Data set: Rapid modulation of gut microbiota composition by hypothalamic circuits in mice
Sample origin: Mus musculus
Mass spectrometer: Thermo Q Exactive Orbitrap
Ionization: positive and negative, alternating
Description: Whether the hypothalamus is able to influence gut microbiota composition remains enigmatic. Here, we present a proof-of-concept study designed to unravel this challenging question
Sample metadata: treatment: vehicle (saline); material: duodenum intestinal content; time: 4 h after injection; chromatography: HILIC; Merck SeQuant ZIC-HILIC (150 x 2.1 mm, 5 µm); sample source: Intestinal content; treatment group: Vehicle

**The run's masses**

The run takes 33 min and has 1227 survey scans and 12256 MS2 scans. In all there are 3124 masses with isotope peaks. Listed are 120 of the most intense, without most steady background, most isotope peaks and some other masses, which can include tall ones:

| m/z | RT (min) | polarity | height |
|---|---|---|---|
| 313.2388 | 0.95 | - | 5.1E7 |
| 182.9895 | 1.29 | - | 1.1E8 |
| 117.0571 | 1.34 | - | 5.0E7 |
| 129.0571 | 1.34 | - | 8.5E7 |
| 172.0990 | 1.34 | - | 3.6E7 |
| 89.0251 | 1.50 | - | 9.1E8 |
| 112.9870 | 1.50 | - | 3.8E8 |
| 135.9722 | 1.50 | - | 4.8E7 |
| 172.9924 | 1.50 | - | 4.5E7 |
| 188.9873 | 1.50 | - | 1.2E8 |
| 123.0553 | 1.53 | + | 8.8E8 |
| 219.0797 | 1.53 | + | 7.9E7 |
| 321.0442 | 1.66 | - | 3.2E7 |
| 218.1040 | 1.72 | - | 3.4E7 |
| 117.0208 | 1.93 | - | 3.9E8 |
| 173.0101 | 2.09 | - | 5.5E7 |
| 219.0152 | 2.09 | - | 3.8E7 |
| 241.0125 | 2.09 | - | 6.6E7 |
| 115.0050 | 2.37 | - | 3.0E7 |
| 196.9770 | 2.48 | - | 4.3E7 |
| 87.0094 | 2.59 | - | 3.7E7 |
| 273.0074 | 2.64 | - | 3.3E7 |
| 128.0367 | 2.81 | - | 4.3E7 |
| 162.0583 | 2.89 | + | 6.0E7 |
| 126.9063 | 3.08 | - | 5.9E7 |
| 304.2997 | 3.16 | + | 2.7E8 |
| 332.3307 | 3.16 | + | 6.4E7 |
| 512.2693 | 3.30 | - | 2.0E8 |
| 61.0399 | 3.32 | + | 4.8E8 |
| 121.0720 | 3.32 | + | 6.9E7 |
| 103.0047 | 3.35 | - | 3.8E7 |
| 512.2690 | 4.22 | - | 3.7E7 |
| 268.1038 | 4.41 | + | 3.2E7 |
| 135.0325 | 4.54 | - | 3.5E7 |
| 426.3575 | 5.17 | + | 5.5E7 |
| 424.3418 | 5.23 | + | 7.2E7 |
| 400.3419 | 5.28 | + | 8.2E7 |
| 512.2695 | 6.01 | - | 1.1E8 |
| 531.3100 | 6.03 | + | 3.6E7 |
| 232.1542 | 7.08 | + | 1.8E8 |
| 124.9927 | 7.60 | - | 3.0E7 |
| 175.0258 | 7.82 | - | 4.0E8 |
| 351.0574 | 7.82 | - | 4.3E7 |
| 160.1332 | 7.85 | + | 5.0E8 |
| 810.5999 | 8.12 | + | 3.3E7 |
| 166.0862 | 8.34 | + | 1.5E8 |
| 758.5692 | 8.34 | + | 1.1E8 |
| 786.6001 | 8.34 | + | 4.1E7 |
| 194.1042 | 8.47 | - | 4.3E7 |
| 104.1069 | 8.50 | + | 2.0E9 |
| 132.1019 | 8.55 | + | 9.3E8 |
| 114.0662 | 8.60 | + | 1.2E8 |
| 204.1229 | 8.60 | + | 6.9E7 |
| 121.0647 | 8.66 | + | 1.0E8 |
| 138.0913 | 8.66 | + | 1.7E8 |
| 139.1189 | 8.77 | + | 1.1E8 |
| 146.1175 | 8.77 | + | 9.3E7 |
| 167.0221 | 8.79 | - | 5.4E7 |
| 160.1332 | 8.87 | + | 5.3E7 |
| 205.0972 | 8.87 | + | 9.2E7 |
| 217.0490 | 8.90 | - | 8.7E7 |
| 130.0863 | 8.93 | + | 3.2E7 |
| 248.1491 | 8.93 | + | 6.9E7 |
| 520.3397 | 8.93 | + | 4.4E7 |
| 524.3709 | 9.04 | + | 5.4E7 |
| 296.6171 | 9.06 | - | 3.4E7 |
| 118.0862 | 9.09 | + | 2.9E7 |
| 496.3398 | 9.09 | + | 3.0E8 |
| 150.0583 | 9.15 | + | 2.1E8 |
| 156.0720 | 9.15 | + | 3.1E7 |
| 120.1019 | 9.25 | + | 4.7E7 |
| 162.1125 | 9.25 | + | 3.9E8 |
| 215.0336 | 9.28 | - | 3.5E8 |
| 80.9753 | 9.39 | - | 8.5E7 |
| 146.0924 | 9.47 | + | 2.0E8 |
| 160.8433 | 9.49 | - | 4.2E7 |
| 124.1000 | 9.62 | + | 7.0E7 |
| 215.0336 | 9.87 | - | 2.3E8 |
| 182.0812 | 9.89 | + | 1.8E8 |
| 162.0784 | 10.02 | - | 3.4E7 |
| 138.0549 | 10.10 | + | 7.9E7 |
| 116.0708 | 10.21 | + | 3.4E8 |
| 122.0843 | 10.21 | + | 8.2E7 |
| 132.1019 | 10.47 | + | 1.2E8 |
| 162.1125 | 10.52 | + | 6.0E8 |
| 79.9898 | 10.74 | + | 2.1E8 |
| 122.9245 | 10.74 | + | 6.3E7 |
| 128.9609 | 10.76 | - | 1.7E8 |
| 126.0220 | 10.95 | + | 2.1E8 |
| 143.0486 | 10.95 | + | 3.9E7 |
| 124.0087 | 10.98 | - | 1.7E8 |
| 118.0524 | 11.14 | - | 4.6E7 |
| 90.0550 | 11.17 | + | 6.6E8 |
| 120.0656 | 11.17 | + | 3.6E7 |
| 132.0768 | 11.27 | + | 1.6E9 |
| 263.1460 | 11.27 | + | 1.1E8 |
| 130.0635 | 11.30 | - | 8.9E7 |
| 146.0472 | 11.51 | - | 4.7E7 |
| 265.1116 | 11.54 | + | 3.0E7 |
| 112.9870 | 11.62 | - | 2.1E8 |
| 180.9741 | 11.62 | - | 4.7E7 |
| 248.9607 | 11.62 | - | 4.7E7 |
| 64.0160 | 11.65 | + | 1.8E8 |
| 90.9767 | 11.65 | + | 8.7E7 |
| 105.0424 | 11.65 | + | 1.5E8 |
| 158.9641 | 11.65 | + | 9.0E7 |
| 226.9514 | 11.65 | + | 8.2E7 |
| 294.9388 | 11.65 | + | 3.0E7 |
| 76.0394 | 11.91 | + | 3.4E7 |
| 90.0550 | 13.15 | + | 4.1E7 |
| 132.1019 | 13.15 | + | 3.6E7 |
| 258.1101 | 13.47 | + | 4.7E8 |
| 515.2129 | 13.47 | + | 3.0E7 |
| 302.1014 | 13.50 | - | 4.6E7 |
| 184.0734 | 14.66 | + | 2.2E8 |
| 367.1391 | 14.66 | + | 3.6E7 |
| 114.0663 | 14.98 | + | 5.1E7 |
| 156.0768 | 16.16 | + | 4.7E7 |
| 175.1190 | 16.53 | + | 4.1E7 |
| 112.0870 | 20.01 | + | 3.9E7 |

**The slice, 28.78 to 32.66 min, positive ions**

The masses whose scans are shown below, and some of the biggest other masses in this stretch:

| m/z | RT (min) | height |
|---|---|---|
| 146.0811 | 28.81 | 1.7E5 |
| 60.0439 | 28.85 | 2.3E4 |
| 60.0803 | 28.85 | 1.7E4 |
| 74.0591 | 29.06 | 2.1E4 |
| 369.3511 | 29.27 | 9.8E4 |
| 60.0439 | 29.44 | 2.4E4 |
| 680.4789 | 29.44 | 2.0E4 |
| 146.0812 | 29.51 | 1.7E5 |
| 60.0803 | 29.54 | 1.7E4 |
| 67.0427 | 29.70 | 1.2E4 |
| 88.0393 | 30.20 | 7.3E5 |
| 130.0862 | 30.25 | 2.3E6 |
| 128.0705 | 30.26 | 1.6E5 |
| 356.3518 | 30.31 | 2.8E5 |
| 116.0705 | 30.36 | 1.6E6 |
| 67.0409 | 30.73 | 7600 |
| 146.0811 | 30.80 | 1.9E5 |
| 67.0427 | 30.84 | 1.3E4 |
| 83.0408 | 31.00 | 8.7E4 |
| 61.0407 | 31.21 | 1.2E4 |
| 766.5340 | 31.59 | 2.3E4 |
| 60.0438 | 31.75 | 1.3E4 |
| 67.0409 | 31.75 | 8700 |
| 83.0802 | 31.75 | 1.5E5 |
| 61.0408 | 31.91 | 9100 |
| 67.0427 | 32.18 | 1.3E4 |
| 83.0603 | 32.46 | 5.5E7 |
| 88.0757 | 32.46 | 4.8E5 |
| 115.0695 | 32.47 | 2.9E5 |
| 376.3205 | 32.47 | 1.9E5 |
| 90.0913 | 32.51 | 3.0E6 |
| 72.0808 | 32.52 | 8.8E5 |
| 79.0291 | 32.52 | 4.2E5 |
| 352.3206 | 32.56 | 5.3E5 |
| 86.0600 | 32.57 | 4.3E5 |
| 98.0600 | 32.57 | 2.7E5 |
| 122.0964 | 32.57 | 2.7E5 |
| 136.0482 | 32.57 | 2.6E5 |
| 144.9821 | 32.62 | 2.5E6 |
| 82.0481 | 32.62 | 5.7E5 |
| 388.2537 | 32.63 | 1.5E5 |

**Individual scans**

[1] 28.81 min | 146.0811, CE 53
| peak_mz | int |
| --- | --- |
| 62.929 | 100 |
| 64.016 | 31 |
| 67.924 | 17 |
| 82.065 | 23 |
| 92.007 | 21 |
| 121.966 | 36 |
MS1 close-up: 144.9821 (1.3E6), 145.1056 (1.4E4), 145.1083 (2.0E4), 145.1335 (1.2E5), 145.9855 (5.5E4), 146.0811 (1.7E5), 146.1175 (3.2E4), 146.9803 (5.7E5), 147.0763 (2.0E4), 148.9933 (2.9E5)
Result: Tentative composition C6H12NO3+. Some main peaks are unassigned, so the spectrum may be mixed.

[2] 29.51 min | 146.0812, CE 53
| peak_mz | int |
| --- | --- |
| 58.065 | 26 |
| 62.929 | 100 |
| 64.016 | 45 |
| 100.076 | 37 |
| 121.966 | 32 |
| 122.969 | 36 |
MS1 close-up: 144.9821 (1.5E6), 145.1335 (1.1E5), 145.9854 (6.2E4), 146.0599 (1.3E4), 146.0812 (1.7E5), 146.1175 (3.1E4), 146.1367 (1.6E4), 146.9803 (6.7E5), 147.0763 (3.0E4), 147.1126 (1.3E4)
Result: C6H12NO3+; most likely C6H11NO3 as [M+H]+. No structure assigned. Some main peaks are unassigned, so the spectrum may be mixed.

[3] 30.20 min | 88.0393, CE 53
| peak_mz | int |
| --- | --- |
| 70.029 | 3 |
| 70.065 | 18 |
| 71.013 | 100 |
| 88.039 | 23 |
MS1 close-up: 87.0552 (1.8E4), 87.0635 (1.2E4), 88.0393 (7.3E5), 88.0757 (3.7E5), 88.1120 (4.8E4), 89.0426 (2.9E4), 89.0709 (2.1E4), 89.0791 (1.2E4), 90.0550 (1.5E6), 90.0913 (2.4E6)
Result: Ion formula C3H6NO2+; adduct and structure open.
Fragment ions: 71.013 = C3H3O2+ loss of NH3; 88.039 = C3H6NO2+ precursor

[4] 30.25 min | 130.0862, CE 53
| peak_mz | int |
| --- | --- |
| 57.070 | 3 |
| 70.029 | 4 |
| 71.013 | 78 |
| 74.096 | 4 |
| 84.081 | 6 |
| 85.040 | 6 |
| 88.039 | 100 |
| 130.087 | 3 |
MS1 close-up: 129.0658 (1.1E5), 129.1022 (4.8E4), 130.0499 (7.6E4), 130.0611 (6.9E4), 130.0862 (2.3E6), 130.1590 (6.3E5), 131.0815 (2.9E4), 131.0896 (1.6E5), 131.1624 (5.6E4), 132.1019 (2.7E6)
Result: C6H12NO2+; most likely C6H11NO2 as [M+H]+. No structure assigned.
Possible structures for C6H11NO2 [M+H]+ (probability): CC(C)NC(=O)C=CO (in silico) 0.09; 3-propoxyprop-2-enamide, CCCOC=CC(N)=O 0.03; 3-hydroxy-N-propylprop-2-enamide, CCCNC(=O)C=CO 0.03; something else 0.85
Fragment ions: 71.013 = C3H3O2+ loss of C3H9N; 74.096 = C4H12N+ loss of C2O2; 84.081 = C5H10N+ loss of CH2O2; 88.039 = C3H6NO2+ loss of C3H6; 130.087 = C6H12NO2+ precursor

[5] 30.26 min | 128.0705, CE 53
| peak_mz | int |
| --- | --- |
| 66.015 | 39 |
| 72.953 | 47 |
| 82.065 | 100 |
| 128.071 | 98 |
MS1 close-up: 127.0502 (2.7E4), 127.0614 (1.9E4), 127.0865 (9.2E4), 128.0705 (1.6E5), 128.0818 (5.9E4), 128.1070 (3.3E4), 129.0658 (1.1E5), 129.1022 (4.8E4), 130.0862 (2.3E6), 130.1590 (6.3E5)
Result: Ion formula C6H10NO2+; adduct and structure open.
Possible structures for C6H9NO2 [M+H]+ (probability): 2,3,4,5-tetrahydropyridine-2-carboxylic acid, O=C(O)C1CCCC=N1 0.07; 4-Methylene-proline, C=C1CNC(C(=O)O)C1 0.04; something else 0.89
Fragment ions: 82.065 = C5H8N+ loss of CH2O2; 128.071 = C6H10NO2+ precursor

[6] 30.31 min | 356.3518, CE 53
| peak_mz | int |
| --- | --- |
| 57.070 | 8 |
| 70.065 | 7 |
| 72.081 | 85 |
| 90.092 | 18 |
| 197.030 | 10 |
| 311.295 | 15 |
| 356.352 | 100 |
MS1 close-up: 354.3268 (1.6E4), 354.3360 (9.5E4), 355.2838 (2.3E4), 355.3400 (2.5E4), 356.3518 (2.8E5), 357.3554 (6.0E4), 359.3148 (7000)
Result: C22H46NO2+; most likely C22H45NO2 as [M+H]+. No structure assigned. Likely class: Fatty Acyls.
Possible structures for C22H45NO2 [M+H]+ (probability): 2-(dimethylamino)ethyl octadecanoate, CCCCCCCCCCCCCCCCCC(=O)OCCN(C)C 0.28; 1-(dimethylamino)ethyl octadecanoate, CCCCCCCCCCCCCCCCCC(=O)OC(C)N(C)C 0.04; something else 0.68
Fragment ions: 57.070 = C4H9+; 70.065 = C4H8N+; 72.081 = C4H10N+; 90.092 = C4H12NO+; 311.295 = C20H39O2+ loss of C2H7N; 356.352 = C22H46NO2+ precursor

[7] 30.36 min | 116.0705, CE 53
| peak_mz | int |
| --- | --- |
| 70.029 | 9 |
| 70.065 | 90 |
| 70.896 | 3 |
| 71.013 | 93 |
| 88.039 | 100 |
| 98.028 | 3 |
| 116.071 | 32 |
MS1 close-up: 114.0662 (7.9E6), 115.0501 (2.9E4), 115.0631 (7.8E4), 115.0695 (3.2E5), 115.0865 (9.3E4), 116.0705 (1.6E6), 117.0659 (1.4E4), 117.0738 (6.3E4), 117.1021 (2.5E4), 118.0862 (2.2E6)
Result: C5H10NO2+; most likely C5H9NO2 as [M+H]+. No structure assigned.
Fragment ions: 70.029 = C3H4NO+ loss of C2H6O; 70.065 = C4H8N+ loss of CH2O2; 71.013 = C3H3O2+ loss of C2H7N; 88.039 = C3H6NO2+ loss of C2H4; 116.071 = C5H10NO2+ precursor

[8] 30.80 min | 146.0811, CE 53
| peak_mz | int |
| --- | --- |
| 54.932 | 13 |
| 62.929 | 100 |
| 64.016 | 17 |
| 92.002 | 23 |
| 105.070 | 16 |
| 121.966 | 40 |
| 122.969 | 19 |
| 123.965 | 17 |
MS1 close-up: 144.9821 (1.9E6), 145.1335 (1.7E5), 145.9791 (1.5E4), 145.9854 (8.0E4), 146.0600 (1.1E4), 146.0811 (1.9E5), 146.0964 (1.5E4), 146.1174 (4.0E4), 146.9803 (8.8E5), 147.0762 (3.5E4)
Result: Tentative composition C6H12NO3+. The call may need more than this one scan. Some main peaks are unassigned, so the spectrum may be mixed.

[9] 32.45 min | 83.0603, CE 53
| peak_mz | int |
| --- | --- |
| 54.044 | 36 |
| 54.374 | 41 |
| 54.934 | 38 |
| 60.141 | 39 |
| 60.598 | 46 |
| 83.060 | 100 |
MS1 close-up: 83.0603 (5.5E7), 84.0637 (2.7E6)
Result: Ion formula C4H7N2+; adduct and structure open. A better scan would help confirm this. Some main peaks are unassigned, so the spectrum may be mixed.

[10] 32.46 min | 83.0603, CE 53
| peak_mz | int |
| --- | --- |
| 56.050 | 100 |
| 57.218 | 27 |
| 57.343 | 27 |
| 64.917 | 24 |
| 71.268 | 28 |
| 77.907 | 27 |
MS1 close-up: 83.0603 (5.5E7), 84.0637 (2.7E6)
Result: C4H7N2+; most likely C4H6N2 as [M+H]+. No structure assigned. Some main peaks are unassigned, so the spectrum may be mixed.

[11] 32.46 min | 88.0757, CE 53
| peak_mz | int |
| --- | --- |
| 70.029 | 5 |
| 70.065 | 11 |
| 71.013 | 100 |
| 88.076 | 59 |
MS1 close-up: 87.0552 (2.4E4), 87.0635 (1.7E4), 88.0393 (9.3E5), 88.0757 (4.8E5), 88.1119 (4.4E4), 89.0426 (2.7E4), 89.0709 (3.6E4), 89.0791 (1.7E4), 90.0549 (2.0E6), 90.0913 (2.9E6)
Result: Ion formula C4H10NO+; adduct and structure open. A better scan would help confirm this. Some main peaks are unassigned, so the spectrum may be mixed. The spectrum may be mixed.

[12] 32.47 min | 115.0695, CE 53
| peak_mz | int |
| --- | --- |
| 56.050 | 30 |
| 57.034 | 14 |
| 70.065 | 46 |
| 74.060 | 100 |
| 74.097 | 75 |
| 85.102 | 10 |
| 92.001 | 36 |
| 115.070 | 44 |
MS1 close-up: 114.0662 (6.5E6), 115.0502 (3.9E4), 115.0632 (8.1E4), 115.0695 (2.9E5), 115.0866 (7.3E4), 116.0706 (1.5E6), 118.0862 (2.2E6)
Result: Ion formula C4H8N3O+; adduct and structure open. The selected precursor is its M+1 isotope peak.

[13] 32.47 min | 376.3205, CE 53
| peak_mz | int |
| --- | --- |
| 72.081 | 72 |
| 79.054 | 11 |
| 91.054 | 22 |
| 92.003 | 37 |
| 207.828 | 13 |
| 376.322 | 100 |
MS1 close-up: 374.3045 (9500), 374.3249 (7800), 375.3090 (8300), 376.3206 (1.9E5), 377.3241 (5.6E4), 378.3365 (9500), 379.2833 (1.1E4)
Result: Tentative composition C24H42NO2+.
Possible structures for C24H41NO2 [M+H]+ (probability): CC(C(=O)C1CCC2C3CCC4CC(O)CCC4(C)C3CCC12C)N(C)C 0.12; N-(4-hydroxybutyl)icosa-5,8,11,14-tetraenamide, CCCCCC=CCC=CCC=CCC=CCCCC(=O)NCCCCO 0.09; CCCCCC=CCC=CCC=CCC=CCCCC(=O)OCCN(C)C 0.07; something else 0.72
Fragment ions: 72.081 = C4H10N+; 79.054 = C6H7+; 91.054 = C7H7+; 376.322 = C24H42NO2+ precursor

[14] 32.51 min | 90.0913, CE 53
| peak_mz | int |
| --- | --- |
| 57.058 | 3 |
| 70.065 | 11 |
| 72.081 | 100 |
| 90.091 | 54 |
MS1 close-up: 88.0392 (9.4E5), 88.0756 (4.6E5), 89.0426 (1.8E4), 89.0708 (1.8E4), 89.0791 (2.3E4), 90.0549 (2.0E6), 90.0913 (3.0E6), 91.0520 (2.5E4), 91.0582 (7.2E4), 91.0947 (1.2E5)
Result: [M+H]+ of C4H11NO, probably Dimethylethanolamine, CN(C)CCO. Likely class: Organonitrogen compounds.
Possible structures for C4H11NO [M+H]+ (probability): Dimethylethanolamine, CN(C)CCO 0.77; something else 0.23
Fragment ions: 72.081 = C4H10N+ loss of H2O; 90.091 = C4H12NO+ precursor

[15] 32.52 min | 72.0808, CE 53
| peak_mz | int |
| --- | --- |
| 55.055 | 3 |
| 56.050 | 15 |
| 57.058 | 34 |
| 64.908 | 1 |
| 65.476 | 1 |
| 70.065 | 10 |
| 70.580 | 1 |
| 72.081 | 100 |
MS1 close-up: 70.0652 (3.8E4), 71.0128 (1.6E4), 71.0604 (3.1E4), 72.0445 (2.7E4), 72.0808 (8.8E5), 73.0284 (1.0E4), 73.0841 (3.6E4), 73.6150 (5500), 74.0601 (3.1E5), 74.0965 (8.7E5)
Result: Ion formula C4H10N+; adduct and structure open. Possibly formed in the source.
Fragment ions: 55.055 = C4H7+ loss of NH3; 56.050 = C3H6N+ loss of CH4; 72.081 = C4H10N+ precursor

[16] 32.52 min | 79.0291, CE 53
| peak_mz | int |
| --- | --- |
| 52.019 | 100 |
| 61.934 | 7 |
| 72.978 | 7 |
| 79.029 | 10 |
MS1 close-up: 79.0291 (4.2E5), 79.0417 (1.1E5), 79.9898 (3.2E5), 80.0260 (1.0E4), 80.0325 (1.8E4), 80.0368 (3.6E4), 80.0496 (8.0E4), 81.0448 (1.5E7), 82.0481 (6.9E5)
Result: C4H3N2+; most likely C4H2N2 as [M+H]+. No structure assigned.
Possible structures for C4H2N2 [M+H]+ (probability): fumaronitrile, N#CC=CC#N 0.13; 2,6-diazabicyclo[2.2.0]hexa-1(6),2,4-triene, c1nc2ncc1-2 0.03; something else 0.84
Fragment ions: 52.019 = C3H2N+ loss of HCN; 79.029 = C4H3N2+ precursor

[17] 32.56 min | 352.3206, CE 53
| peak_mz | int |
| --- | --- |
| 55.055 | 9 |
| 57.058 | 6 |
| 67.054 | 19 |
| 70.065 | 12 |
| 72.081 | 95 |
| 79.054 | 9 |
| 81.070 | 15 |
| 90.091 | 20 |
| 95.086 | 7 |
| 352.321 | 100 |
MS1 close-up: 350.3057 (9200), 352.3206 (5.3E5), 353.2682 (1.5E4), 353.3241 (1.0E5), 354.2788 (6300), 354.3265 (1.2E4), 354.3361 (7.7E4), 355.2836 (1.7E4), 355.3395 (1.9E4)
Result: Tentatively 2-(dimethylamino)ethyl (9Z,12Z)-octadeca-9,12-dienoate, CCCCCC=CCC=CCCCCCCCC(=O)OCCN(C)C or a related isomer (C22H41NO2, [M+H]+). Likely class: Fatty Acyls.
Fragment ions: 55.055 = C4H7+; 67.054 = C5H7+; 70.065 = C4H8N+; 72.081 = C4H10N+; 79.054 = C6H7+; 81.070 = C6H9+; 90.091 = C4H12NO+; 95.086 = C7H11+; 352.321 = C22H42NO2+ precursor

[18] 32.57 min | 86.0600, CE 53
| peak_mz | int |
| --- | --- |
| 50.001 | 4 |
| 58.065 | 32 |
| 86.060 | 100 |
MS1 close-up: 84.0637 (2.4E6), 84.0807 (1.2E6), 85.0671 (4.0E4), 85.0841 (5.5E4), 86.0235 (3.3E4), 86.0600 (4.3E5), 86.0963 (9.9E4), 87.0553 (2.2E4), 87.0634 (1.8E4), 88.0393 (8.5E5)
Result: C4H8NO+; most likely C4H7NO as [M+H]+. No structure assigned. A better scan would help confirm this.
Fragment ions: 58.065 = C3H8N+ loss of CO; 86.060 = C4H8NO+ precursor

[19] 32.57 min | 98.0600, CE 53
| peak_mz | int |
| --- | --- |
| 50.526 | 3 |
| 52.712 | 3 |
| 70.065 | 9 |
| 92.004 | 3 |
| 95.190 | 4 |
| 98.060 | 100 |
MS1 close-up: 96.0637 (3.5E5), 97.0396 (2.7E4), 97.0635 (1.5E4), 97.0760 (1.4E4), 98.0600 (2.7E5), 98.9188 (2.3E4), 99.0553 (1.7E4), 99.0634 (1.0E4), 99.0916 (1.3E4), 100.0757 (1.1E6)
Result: Tentative composition C5H8NO+. A better scan would help confirm this.

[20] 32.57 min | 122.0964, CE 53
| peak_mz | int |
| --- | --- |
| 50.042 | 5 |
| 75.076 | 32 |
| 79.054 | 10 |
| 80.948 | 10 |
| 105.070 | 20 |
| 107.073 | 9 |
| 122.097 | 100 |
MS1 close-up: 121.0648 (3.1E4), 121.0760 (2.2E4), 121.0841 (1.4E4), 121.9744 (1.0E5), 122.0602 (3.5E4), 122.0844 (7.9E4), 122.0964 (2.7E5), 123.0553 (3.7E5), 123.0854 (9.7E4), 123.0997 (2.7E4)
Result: [M+H]+ of C8H11N; best candidate, uncertain: Phenethylamine, NCCc1ccccc1.

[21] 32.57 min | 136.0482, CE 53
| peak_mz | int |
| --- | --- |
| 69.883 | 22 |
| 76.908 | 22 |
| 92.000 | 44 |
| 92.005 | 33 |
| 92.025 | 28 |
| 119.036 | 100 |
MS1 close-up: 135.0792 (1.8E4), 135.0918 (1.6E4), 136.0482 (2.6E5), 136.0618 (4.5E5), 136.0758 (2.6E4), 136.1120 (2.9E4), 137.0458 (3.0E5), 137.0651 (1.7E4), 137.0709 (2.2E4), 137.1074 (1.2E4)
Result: Ion formula C4H7N3NaO+; adduct and structure open. This ion alone may not settle the call. The spectrum may be mixed.

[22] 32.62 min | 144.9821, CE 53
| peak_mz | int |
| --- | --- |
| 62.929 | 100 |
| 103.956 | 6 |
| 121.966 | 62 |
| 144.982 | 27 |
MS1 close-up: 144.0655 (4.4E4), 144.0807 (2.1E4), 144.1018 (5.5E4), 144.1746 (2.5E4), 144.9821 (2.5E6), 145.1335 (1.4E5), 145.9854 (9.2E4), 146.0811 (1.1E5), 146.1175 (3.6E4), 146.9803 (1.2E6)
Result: Likely inorganic or metal-containing ion.

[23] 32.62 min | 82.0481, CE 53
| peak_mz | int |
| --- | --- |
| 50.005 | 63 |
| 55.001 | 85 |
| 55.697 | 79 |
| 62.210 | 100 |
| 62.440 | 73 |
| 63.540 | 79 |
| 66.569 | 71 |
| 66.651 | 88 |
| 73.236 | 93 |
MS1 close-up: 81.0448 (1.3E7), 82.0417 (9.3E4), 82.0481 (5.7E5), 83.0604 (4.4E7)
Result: Ion formula C4H5N2+; adduct and structure open. The selected precursor is its M+1 isotope peak.

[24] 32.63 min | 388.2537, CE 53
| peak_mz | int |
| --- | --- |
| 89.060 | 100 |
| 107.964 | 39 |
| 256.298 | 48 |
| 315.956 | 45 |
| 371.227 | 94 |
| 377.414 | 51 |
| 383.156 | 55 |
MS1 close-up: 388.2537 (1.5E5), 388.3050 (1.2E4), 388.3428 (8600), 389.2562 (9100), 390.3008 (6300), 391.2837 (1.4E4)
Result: [M+NH4]+ of C16H34O9, probably Octaethylene glycol, OCCOCCOCCOCCOCCOCCOCCOCCO. Some main peaks are unassigned, so the spectrum may be mixed.

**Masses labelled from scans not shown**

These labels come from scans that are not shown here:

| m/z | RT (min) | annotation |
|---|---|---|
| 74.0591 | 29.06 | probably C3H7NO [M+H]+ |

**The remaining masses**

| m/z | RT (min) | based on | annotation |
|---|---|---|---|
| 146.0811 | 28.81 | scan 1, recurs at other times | tentatively C6H12NO3+ (the spectrum may be mixed) (perhaps background, or a peak's tail) |
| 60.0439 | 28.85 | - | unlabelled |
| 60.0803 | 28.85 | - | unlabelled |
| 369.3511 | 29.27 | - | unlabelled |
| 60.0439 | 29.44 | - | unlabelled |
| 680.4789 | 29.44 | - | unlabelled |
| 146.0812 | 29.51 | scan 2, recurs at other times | probably C6H11NO3 [M+H]+ (the spectrum may be mixed) (perhaps background, or a peak's tail) |
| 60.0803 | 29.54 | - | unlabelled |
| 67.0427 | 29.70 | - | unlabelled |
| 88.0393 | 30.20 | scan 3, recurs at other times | C3H6NO2+ (perhaps background, or a peak's tail) |
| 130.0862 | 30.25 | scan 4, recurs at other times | probably C6H11NO2 [M+H]+ (perhaps background, or a peak's tail) |
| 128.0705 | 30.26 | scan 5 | C6H10NO2+ |
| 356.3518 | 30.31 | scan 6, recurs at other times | probably C22H45NO2 [M+H]+ (perhaps background, or a peak's tail) |
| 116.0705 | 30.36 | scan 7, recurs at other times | probably C5H9NO2 [M+H]+ (perhaps background, or a peak's tail) |
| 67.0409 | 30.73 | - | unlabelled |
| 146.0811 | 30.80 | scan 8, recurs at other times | tentatively C6H12NO3+ (the spectrum may be mixed) (perhaps background, or a peak's tail) |
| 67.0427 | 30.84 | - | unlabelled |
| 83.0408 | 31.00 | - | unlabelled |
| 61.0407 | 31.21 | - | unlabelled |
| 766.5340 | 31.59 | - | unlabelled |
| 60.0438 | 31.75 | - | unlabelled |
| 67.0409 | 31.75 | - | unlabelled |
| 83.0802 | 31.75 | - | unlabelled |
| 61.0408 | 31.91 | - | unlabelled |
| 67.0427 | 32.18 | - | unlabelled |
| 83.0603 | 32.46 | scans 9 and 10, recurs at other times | probably C4H6N2 [M+H]+ (the spectrum may be mixed) (perhaps background, or a peak's tail) |
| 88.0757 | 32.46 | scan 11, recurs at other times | probably C4H10NO+ (the spectrum may be mixed) (perhaps background, or a peak's tail) |
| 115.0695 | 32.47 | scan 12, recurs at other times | perhaps an isotope peak of C4H8N3O+ (perhaps background, or a peak's tail) |
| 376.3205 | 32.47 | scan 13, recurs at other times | tentatively C24H42NO2+ (perhaps background, or a peak's tail) |
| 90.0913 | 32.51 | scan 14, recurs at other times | likely Dimethylethanolamine, C4H11NO [M+H]+ (perhaps background, or a peak's tail) |
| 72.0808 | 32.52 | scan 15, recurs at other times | C4H10N+ (perhaps background, or a peak's tail) |
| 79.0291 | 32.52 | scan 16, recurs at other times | probably C4H2N2 [M+H]+ (perhaps background, or a peak's tail) |
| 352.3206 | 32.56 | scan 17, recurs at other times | tentatively 2-(dimethylamino)ethyl (9Z,12Z)-octadeca-9,12-dienoate or an isomer, C22H41NO2 [M+H]+ (perhaps background, or a peak's tail) |
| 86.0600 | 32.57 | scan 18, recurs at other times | probably C4H7NO [M+H]+ (perhaps background, or a peak's tail) |
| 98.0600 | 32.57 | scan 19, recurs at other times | tentatively C5H8NO+ (perhaps background, or a peak's tail) |
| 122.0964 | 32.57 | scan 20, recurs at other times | tentatively Phenethylamine, C8H11N [M+H]+ (perhaps background, or a peak's tail) |
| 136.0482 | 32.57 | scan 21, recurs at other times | probably C4H7N3NaO+ (the spectrum may be mixed) (perhaps background, or a peak's tail) |
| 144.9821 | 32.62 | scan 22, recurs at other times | probably an inorganic or metal-containing ion (perhaps background, or a peak's tail) |
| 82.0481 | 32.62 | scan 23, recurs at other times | perhaps an isotope peak of C4H5N2+ (perhaps background, or a peak's tail) |
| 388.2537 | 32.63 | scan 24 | likely Octaethylene glycol, C16H34O9 [M+NH4]+ (the spectrum may be mixed), usually a lab contaminant |